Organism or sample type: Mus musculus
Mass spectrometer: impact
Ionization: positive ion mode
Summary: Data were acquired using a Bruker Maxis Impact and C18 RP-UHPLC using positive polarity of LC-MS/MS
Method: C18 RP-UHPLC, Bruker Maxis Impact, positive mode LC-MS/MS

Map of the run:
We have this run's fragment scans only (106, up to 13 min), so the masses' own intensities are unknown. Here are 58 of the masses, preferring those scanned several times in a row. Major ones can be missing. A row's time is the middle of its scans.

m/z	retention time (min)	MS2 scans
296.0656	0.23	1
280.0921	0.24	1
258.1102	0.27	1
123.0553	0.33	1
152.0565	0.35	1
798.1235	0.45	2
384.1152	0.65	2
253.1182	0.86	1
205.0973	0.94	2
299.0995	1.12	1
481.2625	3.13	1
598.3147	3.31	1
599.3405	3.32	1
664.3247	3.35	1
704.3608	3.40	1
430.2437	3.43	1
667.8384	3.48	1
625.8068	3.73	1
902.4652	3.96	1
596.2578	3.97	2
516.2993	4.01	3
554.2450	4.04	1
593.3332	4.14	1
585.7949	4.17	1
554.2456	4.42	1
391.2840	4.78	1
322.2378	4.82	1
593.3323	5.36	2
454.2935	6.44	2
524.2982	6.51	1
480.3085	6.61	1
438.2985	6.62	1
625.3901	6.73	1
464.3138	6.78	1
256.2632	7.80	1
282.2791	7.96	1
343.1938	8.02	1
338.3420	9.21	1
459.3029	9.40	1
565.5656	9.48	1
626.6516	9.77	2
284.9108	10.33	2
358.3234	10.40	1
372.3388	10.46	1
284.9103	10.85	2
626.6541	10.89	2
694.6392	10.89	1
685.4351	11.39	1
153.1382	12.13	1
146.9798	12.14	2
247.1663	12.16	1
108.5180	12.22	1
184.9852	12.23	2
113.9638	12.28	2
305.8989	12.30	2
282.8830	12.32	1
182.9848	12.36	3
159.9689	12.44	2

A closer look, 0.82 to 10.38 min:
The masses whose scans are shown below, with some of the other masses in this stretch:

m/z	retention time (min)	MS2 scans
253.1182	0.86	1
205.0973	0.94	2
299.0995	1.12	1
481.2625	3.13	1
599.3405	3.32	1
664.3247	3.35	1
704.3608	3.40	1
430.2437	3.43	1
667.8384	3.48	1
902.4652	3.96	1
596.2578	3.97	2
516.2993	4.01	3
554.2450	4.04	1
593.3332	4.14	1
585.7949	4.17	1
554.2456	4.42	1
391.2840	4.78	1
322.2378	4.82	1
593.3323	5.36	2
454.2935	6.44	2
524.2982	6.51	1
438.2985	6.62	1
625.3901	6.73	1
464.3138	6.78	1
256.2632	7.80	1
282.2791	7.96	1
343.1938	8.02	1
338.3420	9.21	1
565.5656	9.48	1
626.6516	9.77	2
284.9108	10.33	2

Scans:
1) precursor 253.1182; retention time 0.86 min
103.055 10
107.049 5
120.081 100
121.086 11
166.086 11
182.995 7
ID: Tentatively Ser-phe, NC(CO)C(=O)NC(Cc1ccccc1)C(=O)O or a related isomer (C12H16N2O4, [M+H]+).
Peak assignments: 103.055: C8H7+; 107.049: C7H7O+; 120.081: C8H10N+; 166.086: C9H12NO2+

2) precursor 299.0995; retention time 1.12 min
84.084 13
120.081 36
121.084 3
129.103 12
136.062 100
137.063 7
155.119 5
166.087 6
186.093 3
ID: Ion formula probably C14H16N2NaO4+. This ion alone may not settle the call.

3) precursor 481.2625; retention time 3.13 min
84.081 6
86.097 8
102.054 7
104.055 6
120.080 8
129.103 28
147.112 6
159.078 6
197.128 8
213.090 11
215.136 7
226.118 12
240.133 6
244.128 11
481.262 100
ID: Low-mass fragments fit 129.103 C6H13N2O+, 102.054 C4H8NO2+, 84.081 C5H10N+. Often a marker: 84.081 (lysine or pipecolate immonium); isomers are possible. Formula: undetermined. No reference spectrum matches.

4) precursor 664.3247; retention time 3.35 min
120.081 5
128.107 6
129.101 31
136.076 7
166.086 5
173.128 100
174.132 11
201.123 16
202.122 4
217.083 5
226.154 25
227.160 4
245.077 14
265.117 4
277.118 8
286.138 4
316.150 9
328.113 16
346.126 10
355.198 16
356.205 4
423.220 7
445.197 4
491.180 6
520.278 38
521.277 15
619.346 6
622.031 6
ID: Low-mass fragments fit 136.076 C8H10NO+, 128.107 C7H14NO+. Formula: undetermined. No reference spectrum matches.

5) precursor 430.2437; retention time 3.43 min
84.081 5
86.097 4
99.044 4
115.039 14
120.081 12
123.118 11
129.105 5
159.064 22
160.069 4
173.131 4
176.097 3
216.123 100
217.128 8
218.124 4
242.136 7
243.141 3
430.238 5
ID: Likely COC(=O)CCC(=O)OCCN1C(C)(C)CC(OC(=O)CCC(=O)OC)CC1(C)C (C21H35NO8, [M+H]+). Class: Carboxylic acids and derivatives.
Peak assignments: 84.081: C5H10N+ tetrahydropyridinium (piperidine type); 99.044: C5H7O2+; 115.039: C5H7O3+ from *C(=O)CCC(=O)OC; 120.081: C8H10N+; 123.118: C9H15+; 159.064: C7H11O4+ from *CCOC(=O)CCC(=O)OC; 216.123: C10H18NO4+; 430.238: C21H36NO8+ precursor
Possible structures for C21H35NO8 [M+H]+ (probability): COC(=O)CCC(=O)OCCN1C(C)(C)CC(OC(=O)CCC(=O)OC)CC1(C)C: 0.77; none of these: 0.23

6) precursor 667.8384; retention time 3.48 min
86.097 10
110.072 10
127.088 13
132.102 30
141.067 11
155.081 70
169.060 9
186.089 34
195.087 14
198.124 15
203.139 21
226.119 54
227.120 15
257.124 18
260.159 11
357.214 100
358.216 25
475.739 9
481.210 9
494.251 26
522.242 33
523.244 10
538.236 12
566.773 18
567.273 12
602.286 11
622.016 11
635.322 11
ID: Low-mass fragments fit 169.060 C7H9N2O3+, 132.102 C6H14NO2+. Formula: undetermined. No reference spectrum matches.

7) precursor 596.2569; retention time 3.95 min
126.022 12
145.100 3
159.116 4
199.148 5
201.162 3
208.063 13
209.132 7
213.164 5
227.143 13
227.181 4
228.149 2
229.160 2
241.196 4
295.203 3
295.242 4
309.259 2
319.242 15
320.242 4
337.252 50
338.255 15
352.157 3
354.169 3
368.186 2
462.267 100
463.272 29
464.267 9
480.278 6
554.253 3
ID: Composition C26H46NO10S2+; not identified further.

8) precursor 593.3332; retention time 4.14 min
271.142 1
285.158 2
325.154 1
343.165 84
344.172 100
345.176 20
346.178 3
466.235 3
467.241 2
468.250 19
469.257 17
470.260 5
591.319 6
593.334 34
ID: Likely formula C33H44N4O6 ([M+H]+, ion C33H45N4O6+). Class: Tetrapyrroles and derivatives.
Peak assignments: 343.165: C19H23N2O4+; 344.172: C19H24N2O4+•; 468.250: C26H34N3O5+; 593.334: C33H45N4O6+ precursor
Possible structures for C33H44N4O6 [M+H]+ (probability): CCC1=C(C)C(=O)NC1CC1=NC(=Cc2[nH]c(CC3NC(=O)C(CC)C3C)c(C)c2CCC(=O)O)C(CCC(=O)O)=C1C (in silico): 0.12; CCC=C(C)C(Cc1[nH]c(C=C2N=C(CC3NC(=O)C(C)=C3CC)C(C)=C2CCC(=O)O)c(CCC(=O)O)c1C)NC=O: 0.04; none of these: 0.84

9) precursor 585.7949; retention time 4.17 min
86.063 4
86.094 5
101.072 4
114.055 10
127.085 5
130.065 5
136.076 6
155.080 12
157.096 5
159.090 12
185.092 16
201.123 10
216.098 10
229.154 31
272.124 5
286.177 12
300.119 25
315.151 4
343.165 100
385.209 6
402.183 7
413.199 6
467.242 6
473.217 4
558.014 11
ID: Low-mass fragments fit 136.076 C8H10NO+, 114.055 C5H8NO2+. Formula: undetermined. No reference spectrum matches.

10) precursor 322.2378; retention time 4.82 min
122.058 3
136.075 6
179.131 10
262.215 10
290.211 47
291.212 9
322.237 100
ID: Tentatively methyl 12-(5-hydroxy-6-methyl-2-pyridinyl)dodecanoate, COC(=O)CCCCCCCCCCCc1ccc(O)c(C)n1 or a related isomer (C19H31NO3, [M+H]+).
Peak assignments: 136.075: C8H10NO+; 179.131: C11H17NO+•; 290.211: C18H28NO2+; 322.237: C19H32NO3+ precursor
Possible structures for C19H31NO3 [M+H]+ (probability): methyl 12-(5-hydroxy-6-methyl-2-pyridinyl)dodecanoate, COC(=O)CCCCCCCCCCCc1ccc(O)c(C)n1: 0.27; none of these: 0.73

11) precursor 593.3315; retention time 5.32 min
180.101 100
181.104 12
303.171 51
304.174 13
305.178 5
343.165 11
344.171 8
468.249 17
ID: [M+H]+ of C33H44N4O6; best candidate, uncertain: Urobilinogen, CCC1=C(C)C(Cc2[nH]c(Cc3[nH]c(CC4NC(=O)C(C)=C4CC)c(C)c3CCC(=O)O)c(CCC(=O)O)c2C)NC1=O. Class: Tetrapyrroles and derivatives.
Peak assignments: 180.101: C10H14NO2+; 303.171: C17H23N2O3+; 343.165: C19H23N2O4+; 468.249: C26H34N3O5+
Possible structures for C33H44N4O6 [M+H]+ (probability): Urobilinogen, CCC1=C(C)C(Cc2[nH]c(Cc3[nH]c(CC4NC(=O)C(C)=C4CC)c(C)c3CCC(=O)O)c(CCC(=O)O)c2C)NC1=O: 0.65; CCC1=C(C)C(Cc2[nH]c(Cc3[nH]c(CC4NC(=O)C(CC)=C4C)c(C)c3CCC(=O)O)c(CCC(=O)O)c2C)NC1=O: 0.06; none of these: 0.29

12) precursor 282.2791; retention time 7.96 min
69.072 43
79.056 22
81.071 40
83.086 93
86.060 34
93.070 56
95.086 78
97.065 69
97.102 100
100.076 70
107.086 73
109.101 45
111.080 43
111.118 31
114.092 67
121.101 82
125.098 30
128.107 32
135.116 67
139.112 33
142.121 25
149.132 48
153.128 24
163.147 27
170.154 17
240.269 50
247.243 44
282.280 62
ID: Likely formula C18H35NO ([M+H]+, ion C18H36NO+). Class: Fatty Acyls.
Peak assignments: 86.060: C4H8NO+; 93.070: C7H9+; 95.086: C7H11+; 97.065: C6H9O+; 97.102: C7H13+; 100.076: C5H10NO+; 107.086: C8H11+; 109.101: C8H13+; 111.080: C7H11O+; 114.092: C6H12NO+; 121.101: C9H13+; 128.107: C7H14NO+; 135.116: C10H15+; 139.112: C9H15O+; 149.132: C11H17+; 153.128: C10H17O+; 170.154: C10H20NO+; 240.269: C16H34N+; 247.243: C18H31+; 282.280: C18H36NO+ precursor

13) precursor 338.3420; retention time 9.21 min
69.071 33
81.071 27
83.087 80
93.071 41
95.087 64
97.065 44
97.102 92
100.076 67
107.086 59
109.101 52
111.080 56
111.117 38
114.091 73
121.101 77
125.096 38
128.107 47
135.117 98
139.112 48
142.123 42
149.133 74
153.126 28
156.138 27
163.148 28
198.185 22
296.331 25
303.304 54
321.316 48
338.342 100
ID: Likely formula C22H43NO ([M+H]+, ion C22H44NO+).
Peak assignments: 97.065: C6H9O+; 97.102: C7H13+; 100.076: C5H10NO+; 107.086: C8H11+; 109.101: C8H13+; 111.080: C7H11O+; 111.117: C8H15+; 114.091: C6H12NO+; 121.101: C9H13+; 125.096: C8H13O+; 128.107: C7H14NO+; 135.117: C10H15+; 139.112: C9H15O+; 142.123: C8H16NO+; 149.133: C11H17+; 153.126: C10H17O+; 156.138: C9H18NO+; 163.148: C12H19+; 198.185: C12H24NO+; 296.331: C20H42N+; 303.304: C22H39+; 321.316: C22H41O+; 338.342: C22H44NO+ precursor

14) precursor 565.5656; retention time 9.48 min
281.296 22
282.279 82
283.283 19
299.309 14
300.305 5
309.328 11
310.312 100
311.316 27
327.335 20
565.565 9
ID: Composition C36H73N2O2+; not identified further.

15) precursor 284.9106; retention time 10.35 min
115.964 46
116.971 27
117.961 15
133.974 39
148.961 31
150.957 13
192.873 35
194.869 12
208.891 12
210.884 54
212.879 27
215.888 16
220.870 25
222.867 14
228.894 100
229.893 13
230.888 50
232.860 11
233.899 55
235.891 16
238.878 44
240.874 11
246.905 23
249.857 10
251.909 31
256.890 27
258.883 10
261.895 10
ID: Reads as inorganic or metal-containing ion.

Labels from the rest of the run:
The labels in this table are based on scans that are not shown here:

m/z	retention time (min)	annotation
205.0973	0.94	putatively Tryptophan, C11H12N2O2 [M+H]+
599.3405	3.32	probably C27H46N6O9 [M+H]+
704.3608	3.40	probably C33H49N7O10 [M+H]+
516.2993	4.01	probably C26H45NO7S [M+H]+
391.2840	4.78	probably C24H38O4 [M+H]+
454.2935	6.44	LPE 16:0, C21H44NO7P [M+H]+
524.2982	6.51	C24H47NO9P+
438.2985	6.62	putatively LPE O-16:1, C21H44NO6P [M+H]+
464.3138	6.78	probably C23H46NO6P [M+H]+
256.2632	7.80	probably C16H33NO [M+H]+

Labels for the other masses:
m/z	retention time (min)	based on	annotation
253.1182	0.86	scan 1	tentatively Ser-phe or an isomer, C12H16N2O4 [M+H]+
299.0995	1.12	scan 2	tentatively C14H16N2NaO4+
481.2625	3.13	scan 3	unknown
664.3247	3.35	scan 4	unknown
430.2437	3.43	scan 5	likely COC(=O)CCC(=O)OCCN1C(C)(C)CC(OC(=O)CCC(=O)OC)CC1(C)C, C21H35NO8 [M+H]+, usually a lab contaminant
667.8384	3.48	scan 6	unknown
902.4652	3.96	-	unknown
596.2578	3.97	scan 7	probably C26H46NO10S2+
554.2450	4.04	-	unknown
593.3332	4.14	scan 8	probably C33H44N4O6 [M+H]+
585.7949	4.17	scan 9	unknown
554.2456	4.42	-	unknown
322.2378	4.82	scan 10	tentatively methyl 12-(5-hydroxy-6-methyl-2-pyridinyl)dodecanoate or an isomer, C19H31NO3 [M+H]+
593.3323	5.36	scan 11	tentatively Urobilinogen, C33H44N4O6 [M+H]+
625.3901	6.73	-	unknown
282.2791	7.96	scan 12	probably C18H35NO [M+H]+
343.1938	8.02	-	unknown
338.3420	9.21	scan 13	probably C22H43NO [M+H]+
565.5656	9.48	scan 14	probably C36H73N2O2+
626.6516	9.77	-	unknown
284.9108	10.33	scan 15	probably an inorganic or metal-containing ion